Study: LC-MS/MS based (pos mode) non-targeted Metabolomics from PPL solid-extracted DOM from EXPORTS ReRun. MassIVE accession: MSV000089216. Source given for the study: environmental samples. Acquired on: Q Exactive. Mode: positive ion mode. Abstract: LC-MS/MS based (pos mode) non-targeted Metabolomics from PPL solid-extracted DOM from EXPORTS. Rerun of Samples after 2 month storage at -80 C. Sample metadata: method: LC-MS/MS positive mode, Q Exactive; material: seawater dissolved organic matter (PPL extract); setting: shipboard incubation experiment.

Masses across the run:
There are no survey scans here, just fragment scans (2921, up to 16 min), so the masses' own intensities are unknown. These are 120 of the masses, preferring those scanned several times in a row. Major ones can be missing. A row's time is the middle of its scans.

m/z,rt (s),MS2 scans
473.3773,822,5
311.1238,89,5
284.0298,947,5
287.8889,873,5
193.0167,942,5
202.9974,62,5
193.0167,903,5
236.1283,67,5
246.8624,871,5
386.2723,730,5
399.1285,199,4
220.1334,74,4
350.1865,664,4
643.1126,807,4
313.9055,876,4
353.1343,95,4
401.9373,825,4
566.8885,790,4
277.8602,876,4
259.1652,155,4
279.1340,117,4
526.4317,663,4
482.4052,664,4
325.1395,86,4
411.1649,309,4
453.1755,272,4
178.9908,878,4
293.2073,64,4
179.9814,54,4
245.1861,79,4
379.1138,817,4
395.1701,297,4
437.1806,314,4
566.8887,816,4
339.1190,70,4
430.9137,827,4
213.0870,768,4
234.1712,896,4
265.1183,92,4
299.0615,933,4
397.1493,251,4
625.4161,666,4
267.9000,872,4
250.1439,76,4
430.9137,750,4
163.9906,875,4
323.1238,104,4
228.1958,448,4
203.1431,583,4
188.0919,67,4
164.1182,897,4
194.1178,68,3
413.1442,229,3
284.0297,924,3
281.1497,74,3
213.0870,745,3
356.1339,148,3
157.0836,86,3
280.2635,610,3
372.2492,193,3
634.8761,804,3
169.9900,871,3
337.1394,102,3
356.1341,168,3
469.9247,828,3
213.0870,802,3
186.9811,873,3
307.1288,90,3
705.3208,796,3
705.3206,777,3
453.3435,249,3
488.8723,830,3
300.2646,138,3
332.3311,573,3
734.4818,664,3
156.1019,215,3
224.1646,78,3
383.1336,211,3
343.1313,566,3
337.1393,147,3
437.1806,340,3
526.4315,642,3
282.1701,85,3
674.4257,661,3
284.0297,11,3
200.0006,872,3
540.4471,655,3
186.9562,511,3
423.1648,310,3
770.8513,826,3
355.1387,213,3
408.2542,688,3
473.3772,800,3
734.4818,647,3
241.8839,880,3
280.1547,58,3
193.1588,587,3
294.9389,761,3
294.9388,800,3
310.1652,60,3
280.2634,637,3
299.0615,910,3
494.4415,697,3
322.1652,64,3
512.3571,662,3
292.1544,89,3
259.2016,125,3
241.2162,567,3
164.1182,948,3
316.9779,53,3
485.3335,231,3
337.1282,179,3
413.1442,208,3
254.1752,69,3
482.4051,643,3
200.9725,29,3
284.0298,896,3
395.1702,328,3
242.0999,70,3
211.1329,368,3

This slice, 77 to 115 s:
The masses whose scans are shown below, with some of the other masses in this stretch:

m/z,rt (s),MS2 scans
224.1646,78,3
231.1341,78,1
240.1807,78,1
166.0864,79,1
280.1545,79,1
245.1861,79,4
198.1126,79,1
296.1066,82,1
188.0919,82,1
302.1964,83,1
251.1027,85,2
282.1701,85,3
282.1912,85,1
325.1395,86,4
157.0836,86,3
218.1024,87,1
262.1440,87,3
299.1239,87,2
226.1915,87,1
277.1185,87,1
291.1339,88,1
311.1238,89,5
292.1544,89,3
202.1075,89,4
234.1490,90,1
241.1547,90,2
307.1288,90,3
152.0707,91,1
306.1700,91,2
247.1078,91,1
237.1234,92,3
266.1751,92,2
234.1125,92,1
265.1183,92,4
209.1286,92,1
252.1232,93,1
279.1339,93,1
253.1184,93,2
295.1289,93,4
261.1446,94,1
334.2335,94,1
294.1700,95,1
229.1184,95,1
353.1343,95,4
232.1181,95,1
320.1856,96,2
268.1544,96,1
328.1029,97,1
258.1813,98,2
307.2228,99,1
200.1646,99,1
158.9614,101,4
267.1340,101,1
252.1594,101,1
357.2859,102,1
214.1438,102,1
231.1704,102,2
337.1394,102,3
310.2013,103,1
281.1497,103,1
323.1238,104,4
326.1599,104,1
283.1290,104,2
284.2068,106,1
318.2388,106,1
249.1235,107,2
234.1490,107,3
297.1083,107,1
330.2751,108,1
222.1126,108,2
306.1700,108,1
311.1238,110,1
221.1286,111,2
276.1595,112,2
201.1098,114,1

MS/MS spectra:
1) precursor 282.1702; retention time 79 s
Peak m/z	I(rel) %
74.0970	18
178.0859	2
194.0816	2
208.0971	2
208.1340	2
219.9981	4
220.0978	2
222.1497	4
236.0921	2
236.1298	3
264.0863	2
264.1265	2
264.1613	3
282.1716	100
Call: Composition C15H24NO4+; not identified further.
Peak assignments: 74.0970: C4H12N+; 178.0859: C10H12NO2+; 194.0816: C10H12NO3+ loss of C5H12O; 208.0971: C11H14NO3+ loss of C4H10O; 208.1340: C12H18NO2+ loss of C3H6O2; 220.0978: C12H14NO3+; 222.1497: C13H20NO2+ loss of C2H4O2; 282.1716: C15H24NO4+ (precursor)

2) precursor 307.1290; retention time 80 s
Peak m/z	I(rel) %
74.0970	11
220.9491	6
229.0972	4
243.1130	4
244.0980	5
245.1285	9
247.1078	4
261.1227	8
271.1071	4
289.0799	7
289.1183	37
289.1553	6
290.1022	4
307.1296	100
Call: Composition C15H19N2O5+; not identified further.
Peak assignments: 74.0970: C4H12N+; 229.0972: C13H13N2O2+ loss of C2H6O3; 243.1130: C14H15N2O2+ loss of CH2O2 + H2O; 244.0980: C14H14NO3+ loss of CH5NO2; 245.1285: C14H17N2O2+ loss of CH2O3; 247.1078: C13H15N2O3+ loss of C2H4O2; 289.1183: C15H17N2O4+ loss of H2O; 290.1022: C15H16NO5+ loss of NH3; 307.1296: C15H19N2O5+ (precursor)

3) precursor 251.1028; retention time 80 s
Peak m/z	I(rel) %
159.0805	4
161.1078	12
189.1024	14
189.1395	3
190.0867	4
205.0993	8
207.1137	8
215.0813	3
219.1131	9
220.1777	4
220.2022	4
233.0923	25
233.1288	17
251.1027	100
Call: Composition C12H15N2O4+; not identified further.
Peak assignments: 159.0805: C11H11O+ loss of CH4N2O3; 161.1078: C10H13N2+ loss of C2H2O4; 189.1024: C11H13N2O+ loss of CH2O3; 190.0867: C11H12NO2+ loss of CH3NO2; 207.1137: C11H15N2O2+ loss of CO2; 215.0813: C12H11N2O2+ loss of 2 H2O; 233.0923: C12H13N2O3+ loss of H2O; 251.1027: C12H15N2O4+ (precursor)

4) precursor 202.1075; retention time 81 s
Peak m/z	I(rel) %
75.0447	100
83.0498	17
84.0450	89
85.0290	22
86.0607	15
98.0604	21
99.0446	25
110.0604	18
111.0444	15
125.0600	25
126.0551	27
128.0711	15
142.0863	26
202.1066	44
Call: Composition C9H16NO4+; not identified further.
Peak assignments: 75.0447: C3H7O2+; 83.0498: C5H7O+; 84.0450: C4H6NO+; 85.0290: C4H5O2+; 86.0607: C4H8NO+; 98.0604: C5H8NO+; 99.0446: C5H7O2+; 110.0604: C6H8NO+ loss of C3H8O3; 111.0444: C6H7O2+ loss of C3H9NO2; 125.0600: C7H9O2+ loss of C2H7NO2; 126.0551: C6H8NO2+ loss of C3H8O2; 128.0711: C6H10NO2+ loss of C3H6O2; 142.0863: C7H12NO2+ loss of C2H4O2; 202.1066: C9H16NO4+ (precursor)

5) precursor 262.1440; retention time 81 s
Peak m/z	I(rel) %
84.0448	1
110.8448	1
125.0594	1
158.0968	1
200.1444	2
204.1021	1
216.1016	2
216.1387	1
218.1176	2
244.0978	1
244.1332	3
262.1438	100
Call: Composition C15H20NO3+; not identified further.
Peak assignments: 84.0448: C4H6NO+; 125.0594: C7H9O2+; 158.0968: C11H12N+; 200.1444: C14H18N+ loss of CH2O3; 204.1021: C12H14NO2+ loss of C3H6O; 216.1016: C13H14NO2+ loss of C2H6O; 216.1387: C14H18NO+ loss of CH2O2; 218.1176: C13H16NO2+ loss of C2H4O; 244.1332: C15H18NO2+ loss of H2O; 262.1438: C15H20NO3+ (precursor)

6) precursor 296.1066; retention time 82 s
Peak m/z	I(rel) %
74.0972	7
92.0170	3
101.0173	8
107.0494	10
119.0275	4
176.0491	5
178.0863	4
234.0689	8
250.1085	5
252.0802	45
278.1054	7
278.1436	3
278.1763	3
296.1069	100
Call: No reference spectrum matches. Candidate ion formulas, none certain: C13H18N3O3S+ 0.50. By mass alone: 107.0494 C7H7O+.

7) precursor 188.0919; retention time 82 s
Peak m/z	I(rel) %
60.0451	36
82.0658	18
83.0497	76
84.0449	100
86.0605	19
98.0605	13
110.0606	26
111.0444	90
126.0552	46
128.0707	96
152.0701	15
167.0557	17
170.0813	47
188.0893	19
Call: Composition C8H14NO4+; not identified further. Likely class: Organooxygen compounds.
Peak assignments: 60.0451: C2H6NO+; 82.0658: C5H8N+; 83.0497: C5H7O+; 84.0449: C4H6NO+; 86.0605: C4H8NO+; 98.0605: C5H8NO+ loss of C3H6O3; 110.0606: C6H8NO+ loss of C2H6O3; 111.0444: C6H7O2+ loss of C2H7NO2; 126.0552: C6H8NO2+ loss of C2H6O2; 128.0707: C6H10NO2+ loss of C2H4O2; 152.0701: C8H10NO2+ loss of 2 H2O; 170.0813: C8H12NO3+ loss of H2O

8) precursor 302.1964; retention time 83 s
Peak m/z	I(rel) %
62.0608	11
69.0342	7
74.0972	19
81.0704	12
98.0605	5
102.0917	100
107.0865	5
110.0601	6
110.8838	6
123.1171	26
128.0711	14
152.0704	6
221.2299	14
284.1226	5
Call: Tentatively CC1(C)CC(OC(=O)CCC(=O)O)CC(C)(C)N1CCO (C15H27NO5, [M+H]+).
Structure candidates for C15H27NO5 [M+H]+, most likely first: CC1(C)CC(OC(=O)CCC(=O)O)CC(C)(C)N1CCO (0.66); something else (0.34)
Peak assignments: 62.0608: C2H8NO+; 69.0342: C4H5O+; 74.0972: C4H12N+; 81.0704: C6H9+; 98.0605: C5H8NO+; 102.0917: C5H12NO+; 107.0865: C8H11+; 110.0601: C6H8NO+; 123.1171: C9H15+; 128.0711: C6H10NO2+; 152.0704: C8H10NO2+

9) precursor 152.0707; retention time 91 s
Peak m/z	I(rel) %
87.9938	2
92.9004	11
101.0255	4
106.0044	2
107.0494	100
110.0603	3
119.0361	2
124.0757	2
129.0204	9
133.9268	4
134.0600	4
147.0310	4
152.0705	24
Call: Composition C8H10NO2+; not identified further. May be an in-source fragment.
Peak assignments: 107.0494: C7H7O+ loss of CH3NO; 134.0600: C8H8NO+ loss of H2O; 152.0705: C8H10NO2+ (precursor)

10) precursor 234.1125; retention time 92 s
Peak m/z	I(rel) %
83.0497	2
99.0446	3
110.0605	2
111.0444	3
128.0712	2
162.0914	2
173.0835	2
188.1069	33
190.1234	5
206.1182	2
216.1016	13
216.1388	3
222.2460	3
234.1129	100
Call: Composition C13H16NO3+; not identified further.
Peak assignments: 83.0497: C5H7O+; 99.0446: C5H7O2+; 110.0605: C6H8NO+; 111.0444: C6H7O2+; 128.0712: C6H10NO2+; 162.0914: C10H12NO+ loss of C3H4O2; 188.1069: C12H14NO+ loss of CH2O2; 190.1234: C12H16NO+ loss of CO2; 206.1182: C12H16NO2+ loss of CO; 216.1016: C13H14NO2+ loss of H2O; 234.1129: C13H16NO3+ (precursor)

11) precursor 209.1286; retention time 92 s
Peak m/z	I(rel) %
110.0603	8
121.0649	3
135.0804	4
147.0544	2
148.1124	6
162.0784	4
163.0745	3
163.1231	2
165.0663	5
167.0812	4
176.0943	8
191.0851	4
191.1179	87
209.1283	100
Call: Composition C11H17N2O2+; not identified further.
Peak assignments: 110.0603: C6H8NO+ loss of C5H9NO; 135.0804: C9H11O+ loss of C2H6N2O; 148.1124: C10H14N+ loss of CH3NO2; 165.0663: C8H9N2O2+ loss of C3H8; 167.0812: C8H11N2O2+ loss of C3H6; 191.1179: C11H15N2O+ loss of H2O; 209.1283: C11H17N2O2+ (precursor)

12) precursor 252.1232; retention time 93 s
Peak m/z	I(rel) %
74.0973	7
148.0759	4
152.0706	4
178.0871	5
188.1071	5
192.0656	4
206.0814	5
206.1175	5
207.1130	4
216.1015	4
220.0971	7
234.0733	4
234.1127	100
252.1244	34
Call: Ion C13H18NO4+, likely [M+H]+ of C13H17NO4; structure open.
Peak assignments: 74.0973: C4H12N+; 152.0706: C8H10NO2+; 178.0871: C10H12NO2+ loss of C3H6O2; 188.1071: C12H14NO+ loss of CH2O2 + H2O; 206.0814: C11H12NO3+ loss of C2H6O; 206.1175: C12H16NO2+ loss of CH2O2; 220.0971: C12H14NO3+ loss of CH4O; 234.1127: C13H16NO3+ loss of H2O; 252.1244: C13H18NO4+ (precursor)

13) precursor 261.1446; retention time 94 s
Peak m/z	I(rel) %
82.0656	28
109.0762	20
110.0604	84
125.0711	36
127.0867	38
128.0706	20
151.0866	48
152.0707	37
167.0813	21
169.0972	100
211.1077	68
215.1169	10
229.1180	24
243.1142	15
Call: Ion C11H21N2O5+, likely [M+H]+ of C11H20N2O5; structure open. Likely class: Organooxygen compounds.
Peak assignments: 82.0656: C5H8N+; 109.0762: C6H9N2+; 110.0604: C6H8NO+; 125.0711: C6H9N2O+; 127.0867: C6H11N2O+; 128.0706: C6H10NO2+; 151.0866: C8H11N2O+; 152.0707: C8H10NO2+; 167.0813: C8H11N2O2+; 169.0972: C8H13N2O2+ loss of C3H8O3; 211.1077: C10H15N2O3+; 229.1180: C10H17N2O4+ loss of CH4O

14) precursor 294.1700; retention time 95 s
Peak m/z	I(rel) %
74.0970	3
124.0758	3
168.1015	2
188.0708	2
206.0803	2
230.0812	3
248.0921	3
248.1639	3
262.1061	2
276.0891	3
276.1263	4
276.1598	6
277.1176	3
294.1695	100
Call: Composition C16H24NO4+; not identified further.
Peak assignments: 74.0970: C4H12N+; 124.0758: C7H10NO+; 168.1015: C9H14NO2+; 276.1598: C16H22NO3+ loss of H2O; 294.1695: C16H24NO4+ (precursor)

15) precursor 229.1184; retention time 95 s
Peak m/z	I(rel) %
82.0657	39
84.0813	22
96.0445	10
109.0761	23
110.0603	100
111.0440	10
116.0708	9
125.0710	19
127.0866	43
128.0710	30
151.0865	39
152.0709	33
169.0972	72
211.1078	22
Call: Composition C10H17N2O4+; not identified further.
Peak assignments: 82.0657: C5H8N+; 84.0813: C5H10N+; 96.0445: C5H6NO+; 109.0761: C6H9N2+; 110.0603: C6H8NO+; 111.0440: C6H7O2+; 116.0708: C5H10NO2+; 125.0710: C6H9N2O+; 127.0866: C6H11N2O+; 128.0710: C6H10NO2+; 151.0865: C8H11N2O+ loss of C2H6O3; 152.0709: C8H10NO2+ loss of C2H7NO2; 169.0972: C8H13N2O2+ loss of C2H4O2; 211.1078: C10H15N2O3+ loss of H2O

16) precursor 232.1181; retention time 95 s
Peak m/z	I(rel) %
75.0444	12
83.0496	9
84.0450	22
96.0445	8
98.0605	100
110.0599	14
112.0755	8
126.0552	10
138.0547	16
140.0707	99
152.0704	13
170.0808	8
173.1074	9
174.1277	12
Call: Composition C10H18NO5+; not identified further.
Peak assignments: 75.0444: C3H7O2+; 83.0496: C5H7O+; 84.0450: C4H6NO+; 96.0445: C5H6NO+; 98.0605: C5H8NO+; 110.0599: C6H8NO+; 112.0755: C6H10NO+; 126.0552: C6H8NO2+; 138.0547: C7H8NO2+; 140.0707: C7H10NO2+ loss of C3H8O3; 152.0704: C8H10NO2+; 170.0808: C8H12NO3+ loss of C2H6O2

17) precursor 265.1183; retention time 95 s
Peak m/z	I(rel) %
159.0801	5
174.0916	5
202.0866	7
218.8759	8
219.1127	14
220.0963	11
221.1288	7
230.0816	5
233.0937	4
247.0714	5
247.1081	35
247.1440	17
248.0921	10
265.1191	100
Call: Composition C13H17N2O4+; not identified further.
Peak assignments: 159.0801: C11H11O+; 174.0916: C11H12NO+ loss of C2H5NO3; 202.0866: C12H12NO2+ loss of CH5NO2; 219.1127: C12H15N2O2+ loss of CH2O2; 221.1288: C12H17N2O2+ loss of CO2; 230.0816: C13H12NO3+ loss of H2O + NH3; 247.1081: C13H15N2O3+ loss of H2O; 248.0921: C13H14NO4+ loss of NH3; 265.1191: C13H17N2O4+ (precursor)

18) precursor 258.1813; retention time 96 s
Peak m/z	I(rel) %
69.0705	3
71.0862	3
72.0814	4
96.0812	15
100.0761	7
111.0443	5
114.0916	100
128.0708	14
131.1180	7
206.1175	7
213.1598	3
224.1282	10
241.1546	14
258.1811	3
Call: Composition C12H24N3O3+; not identified further. Likely class: Fatty Acyls.
Peak assignments: 72.0814: C4H10N+; 96.0812: C6H10N+; 100.0761: C5H10NO+; 111.0443: C6H7O2+; 114.0916: C6H12NO+; 128.0708: C6H10NO2+; 131.1180: C6H15N2O+; 241.1546: C12H21N2O3+ loss of NH3; 258.1811: C12H24N3O3+ (precursor)

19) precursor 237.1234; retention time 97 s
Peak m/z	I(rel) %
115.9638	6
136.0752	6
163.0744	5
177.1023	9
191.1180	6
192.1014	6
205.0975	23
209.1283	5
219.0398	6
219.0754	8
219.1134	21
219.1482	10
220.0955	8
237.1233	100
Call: Composition C12H17N2O3+; not identified further.
Peak assignments: 136.0752: C8H10NO+; 177.1023: C10H13N2O+ loss of C2H4O2; 191.1180: C11H15N2O+ loss of CH2O2; 205.0975: C11H13N2O2+ loss of CH4O; 209.1283: C11H17N2O2+ loss of CO; 219.1134: C12H15N2O2+ loss of H2O; 237.1233: C12H17N2O3+ (precursor)

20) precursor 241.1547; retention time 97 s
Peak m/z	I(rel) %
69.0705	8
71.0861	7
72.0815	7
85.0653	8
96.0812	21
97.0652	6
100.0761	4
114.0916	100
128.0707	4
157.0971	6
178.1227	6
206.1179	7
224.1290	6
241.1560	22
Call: Composition C12H21N2O3+; not identified further.
Peak assignments: 69.0705: C5H9+; 71.0861: C5H11+; 72.0815: C4H10N+; 85.0653: C5H9O+; 96.0812: C6H10N+; 97.0652: C6H9O+; 100.0761: C5H10NO+; 114.0916: C6H12NO+; 128.0707: C6H10NO2+; 157.0971: C7H13N2O2+ loss of C5H8O; 178.1227: C11H16NO+ loss of CH5NO2; 206.1179: C12H16NO2+ loss of H2O + NH3; 224.1290: C12H18NO3+ loss of NH3; 241.1560: C12H21N2O3+ (precursor)

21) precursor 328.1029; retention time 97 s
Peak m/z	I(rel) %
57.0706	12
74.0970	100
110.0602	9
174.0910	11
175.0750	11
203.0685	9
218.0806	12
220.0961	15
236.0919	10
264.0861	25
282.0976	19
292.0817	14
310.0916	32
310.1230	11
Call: Ion C14H18NO8+, likely [M+H]+ of C14H17NO8; structure open.
Peak assignments: 57.0706: C4H9+; 74.0970: C4H12N+; 110.0602: C6H8NO+; 174.0910: C11H12NO+; 175.0750: C11H11O2+; 236.0919: C12H14NO4+ loss of C2H4O4; 282.0976: C13H16NO6+ loss of CH2O2; 292.0817: C14H14NO6+ loss of 2 H2O

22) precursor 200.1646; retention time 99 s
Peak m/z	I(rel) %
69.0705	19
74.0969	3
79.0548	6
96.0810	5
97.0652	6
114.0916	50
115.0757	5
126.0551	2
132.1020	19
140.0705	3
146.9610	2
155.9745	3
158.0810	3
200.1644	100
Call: Ion C11H22NO2+, likely [M+H]+ of C11H21NO2; structure open. Likely class: Fatty Acyls.
Structure candidates for C11H21NO2 [M+H]+, most likely first: 6-(cyclopentylamino)hexanoic acid, O=C(O)CCCCCNC1CCCC1 (0.11); cyclopentyl 6-aminohexanoate, NCCCCCC(=O)OC1CCCC1 (0.06); something else (0.83)
Peak assignments: 69.0705: C5H9+; 74.0969: C4H12N+; 79.0548: C6H7+; 96.0810: C6H10N+; 97.0652: C6H9O+; 114.0916: C6H12NO+ loss of C5H10O; 115.0757: C6H11O2+ loss of C5H11N; 132.1020: C6H14NO2+ loss of C5H8; 200.1644: C11H22NO2+ (precursor)

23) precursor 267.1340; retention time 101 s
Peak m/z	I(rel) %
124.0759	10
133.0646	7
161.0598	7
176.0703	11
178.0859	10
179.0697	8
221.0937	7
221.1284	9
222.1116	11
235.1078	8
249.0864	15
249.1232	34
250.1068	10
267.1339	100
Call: Composition C13H19N2O4+; not identified further.
Peak assignments: 124.0759: C7H10NO+; 133.0646: C9H9O+; 161.0598: C10H9O2+; 176.0703: C10H10NO2+ loss of C3H9NO2; 178.0859: C10H12NO2+ loss of C3H7NO2; 221.1284: C12H17N2O2+ loss of CH2O2; 235.1078: C12H15N2O3+ loss of CH4O; 249.1232: C13H17N2O3+ loss of H2O; 267.1339: C13H19N2O4+ (precursor)

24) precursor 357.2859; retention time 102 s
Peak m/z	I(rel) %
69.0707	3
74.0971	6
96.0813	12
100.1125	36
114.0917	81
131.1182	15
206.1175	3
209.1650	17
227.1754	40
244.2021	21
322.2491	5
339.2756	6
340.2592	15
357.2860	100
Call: Ion C18H37N4O3+, likely [M+H]+ of C18H36N4O3; structure open.
Structure candidates for C18H36N4O3 [M+H]+, most likely first: NCCCCCC(=O)NCCCCCC(=O)NCCCCCC(N)=O (in silico) (0.21); something else (0.79)
Peak assignments: 69.0707: C5H9+; 74.0971: C4H12N+; 96.0813: C6H10N+; 100.1125: C6H14N+; 114.0917: C6H12NO+; 131.1182: C6H15N2O+; 209.1650: C12H21N2O+; 227.1754: C12H23N2O2+; 244.2021: C12H26N3O2+; 322.2491: C18H32N3O2+ loss of H2O + NH3; 339.2756: C18H35N4O2+ loss of H2O; 357.2860: C18H37N4O3+ (precursor)

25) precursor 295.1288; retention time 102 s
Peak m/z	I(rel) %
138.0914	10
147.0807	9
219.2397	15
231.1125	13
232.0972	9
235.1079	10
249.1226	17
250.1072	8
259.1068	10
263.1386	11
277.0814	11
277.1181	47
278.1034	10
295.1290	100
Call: Composition C14H19N2O5+; not identified further.
Peak assignments: 138.0914: C8H12NO+; 147.0807: C10H11O+; 231.1125: C13H15N2O2+ loss of CH2O2 + H2O; 232.0972: C13H14NO3+ loss of CH5NO2; 235.1079: C12H15N2O3+ loss of C2H4O2; 250.1072: C13H16NO4+ loss of CH3NO; 277.1181: C14H17N2O4+ loss of H2O; 278.1034: C14H16NO5+ loss of NH3; 295.1290: C14H19N2O5+ (precursor)

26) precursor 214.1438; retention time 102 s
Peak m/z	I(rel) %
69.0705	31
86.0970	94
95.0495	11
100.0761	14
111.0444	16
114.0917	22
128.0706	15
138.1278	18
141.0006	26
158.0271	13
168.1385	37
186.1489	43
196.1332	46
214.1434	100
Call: Composition C11H20NO3+; not identified further.
Peak assignments: 69.0705: C5H9+; 86.0970: C5H12N+; 95.0495: C6H7O+; 100.0761: C5H10NO+; 111.0444: C6H7O2+; 114.0917: C6H12NO+; 128.0706: C6H10NO2+ loss of C5H10O; 138.1278: C9H16N+ loss of C2H4O3; 168.1385: C10H18NO+ loss of CH2O2; 186.1489: C10H20NO2+ loss of CO; 196.1332: C11H18NO2+ loss of H2O; 214.1434: C11H20NO3+ (precursor)

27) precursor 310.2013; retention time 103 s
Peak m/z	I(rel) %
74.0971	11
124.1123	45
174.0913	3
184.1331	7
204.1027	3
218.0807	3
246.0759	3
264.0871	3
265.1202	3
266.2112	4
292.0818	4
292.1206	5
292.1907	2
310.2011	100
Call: Composition C17H28NO4+; not identified further.
Peak assignments: 74.0971: C4H12N+; 124.1123: C8H14N+; 184.1331: C10H18NO2+; 266.2112: C16H28NO2+ loss of CO2; 292.1907: C17H26NO3+ loss of H2O; 310.2011: C17H28NO4+ (precursor)

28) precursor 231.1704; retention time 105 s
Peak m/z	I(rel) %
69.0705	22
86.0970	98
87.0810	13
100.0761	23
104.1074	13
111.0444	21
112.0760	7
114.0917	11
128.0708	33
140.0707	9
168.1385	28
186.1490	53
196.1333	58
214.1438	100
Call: Composition C11H23N2O3+; not identified further. Likely class: Fatty Acyls.
Peak assignments: 69.0705: C5H9+; 86.0970: C5H12N+; 87.0810: C5H11O+; 100.0761: C5H10NO+; 104.1074: C5H14NO+; 111.0444: C6H7O2+; 112.0760: C6H10NO+; 114.0917: C6H12NO+; 128.0708: C6H10NO2+; 168.1385: C10H18NO+ loss of CH5NO2; 186.1490: C10H20NO2+ loss of CH3NO; 196.1333: C11H18NO2+ loss of H2O + NH3; 214.1438: C11H20NO3+ loss of NH3

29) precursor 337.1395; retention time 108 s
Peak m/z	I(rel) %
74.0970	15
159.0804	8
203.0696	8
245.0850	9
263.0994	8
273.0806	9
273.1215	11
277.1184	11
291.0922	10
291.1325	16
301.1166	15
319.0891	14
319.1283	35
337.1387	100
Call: Tentative composition C16H21N2O6+. This scan alone may not settle the call.

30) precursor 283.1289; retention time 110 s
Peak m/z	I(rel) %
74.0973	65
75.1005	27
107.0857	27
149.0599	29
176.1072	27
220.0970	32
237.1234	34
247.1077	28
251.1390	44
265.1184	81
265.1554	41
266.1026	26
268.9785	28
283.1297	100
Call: Composition C13H19N2O5+; not identified further.
Peak assignments: 74.0973: C4H12N+; 107.0857: C8H11+; 149.0599: C9H9O2+; 176.1072: C11H14NO+; 220.0970: C12H14NO3+ loss of CH5NO2; 237.1234: C12H17N2O3+ loss of CH2O2; 247.1077: C13H15N2O3+ loss of 2 H2O; 265.1184: C13H17N2O4+ loss of H2O; 266.1026: C13H16NO5+ loss of NH3; 283.1297: C13H19N2O5+ (precursor)

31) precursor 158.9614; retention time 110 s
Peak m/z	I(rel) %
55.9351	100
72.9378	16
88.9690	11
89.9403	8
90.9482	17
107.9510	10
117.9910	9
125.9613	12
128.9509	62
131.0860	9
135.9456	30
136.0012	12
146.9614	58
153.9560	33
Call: Likely salt cluster ion.

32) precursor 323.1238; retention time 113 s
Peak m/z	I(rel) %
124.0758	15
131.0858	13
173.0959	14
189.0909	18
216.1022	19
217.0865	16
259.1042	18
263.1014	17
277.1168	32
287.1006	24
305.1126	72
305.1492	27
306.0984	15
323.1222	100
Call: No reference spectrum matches. Formula: undetermined. Neutral losses: NH3 to 306.0984. By mass alone: 131.0858 C10H11+, 124.0758 C7H10NO+.

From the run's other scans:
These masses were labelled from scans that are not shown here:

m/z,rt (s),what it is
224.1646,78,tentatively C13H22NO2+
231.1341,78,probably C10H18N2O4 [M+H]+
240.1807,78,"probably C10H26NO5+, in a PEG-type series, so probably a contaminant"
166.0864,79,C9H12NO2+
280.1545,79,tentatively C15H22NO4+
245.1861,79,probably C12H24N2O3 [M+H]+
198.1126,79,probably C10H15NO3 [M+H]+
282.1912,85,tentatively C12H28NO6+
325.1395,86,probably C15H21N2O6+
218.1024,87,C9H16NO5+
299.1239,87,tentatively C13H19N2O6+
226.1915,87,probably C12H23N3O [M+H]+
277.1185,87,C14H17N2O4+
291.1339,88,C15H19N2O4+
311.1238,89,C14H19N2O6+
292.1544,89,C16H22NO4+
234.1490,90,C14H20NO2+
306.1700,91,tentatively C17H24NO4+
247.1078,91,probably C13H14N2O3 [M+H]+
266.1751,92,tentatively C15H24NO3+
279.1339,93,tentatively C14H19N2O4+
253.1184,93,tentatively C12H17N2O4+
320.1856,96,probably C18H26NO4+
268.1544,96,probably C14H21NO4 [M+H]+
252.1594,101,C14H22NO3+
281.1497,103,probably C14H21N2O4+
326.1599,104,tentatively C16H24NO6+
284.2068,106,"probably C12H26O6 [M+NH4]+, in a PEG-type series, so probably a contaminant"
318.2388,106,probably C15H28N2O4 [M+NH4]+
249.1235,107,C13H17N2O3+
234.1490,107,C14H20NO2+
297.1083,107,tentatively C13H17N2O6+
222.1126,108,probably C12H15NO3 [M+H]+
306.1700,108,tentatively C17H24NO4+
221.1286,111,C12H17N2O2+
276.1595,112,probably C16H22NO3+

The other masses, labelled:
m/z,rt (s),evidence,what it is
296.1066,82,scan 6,unassigned
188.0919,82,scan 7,C8H14NO4+
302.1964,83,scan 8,"tentatively CC1(C)CC(OC(=O)CCC(=O)O)CC(C)(C)N1CCO, C15H27NO5 [M+H]+, usually a lab contaminant"
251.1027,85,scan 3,C12H15N2O4+
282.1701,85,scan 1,C15H24NO4+
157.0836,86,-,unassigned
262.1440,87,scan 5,C15H20NO3+
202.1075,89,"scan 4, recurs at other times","C9H16NO4+ (perhaps background, or a peak's tail)"
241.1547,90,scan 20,C12H21N2O3+
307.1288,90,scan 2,C15H19N2O5+
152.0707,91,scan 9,C8H10NO2+
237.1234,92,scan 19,C12H17N2O3+
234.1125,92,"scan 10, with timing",probably [M+H-H2O]+ of the molecule that gives 252.1232 (C13H17NO4)
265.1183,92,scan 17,C13H17N2O4+
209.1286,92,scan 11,C11H17N2O2+
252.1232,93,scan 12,probably C13H17NO4 [M+H]+
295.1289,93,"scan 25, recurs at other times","C14H19N2O5+ (perhaps background, or a peak's tail)"
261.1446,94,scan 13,probably C11H20N2O5 [M+H]+
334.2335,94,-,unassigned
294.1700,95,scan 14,C16H24NO4+
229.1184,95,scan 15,C10H17N2O4+
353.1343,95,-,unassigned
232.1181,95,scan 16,C10H18NO5+
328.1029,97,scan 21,probably C14H17NO8 [M+H]+
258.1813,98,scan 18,C12H24N3O3+
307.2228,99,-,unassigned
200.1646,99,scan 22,probably C11H21NO2 [M+H]+
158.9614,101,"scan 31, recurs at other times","probably a salt cluster ion (perhaps background, or a peak's tail)"
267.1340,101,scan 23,C13H19N2O4+
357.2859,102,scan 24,probably C18H36N4O3 [M+H]+
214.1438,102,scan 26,C11H20NO3+
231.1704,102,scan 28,C11H23N2O3+
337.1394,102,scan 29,tentatively C16H21N2O6+
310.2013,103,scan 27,C17H28NO4+
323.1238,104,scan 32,unassigned
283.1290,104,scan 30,C13H19N2O5+
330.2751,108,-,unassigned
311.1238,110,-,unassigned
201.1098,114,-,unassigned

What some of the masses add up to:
- At 93 s, 2 masses probably come from one molecule, C13H17NO4: 252.1232 [M+H]+ and 234.1125 [M+H-H2O]+.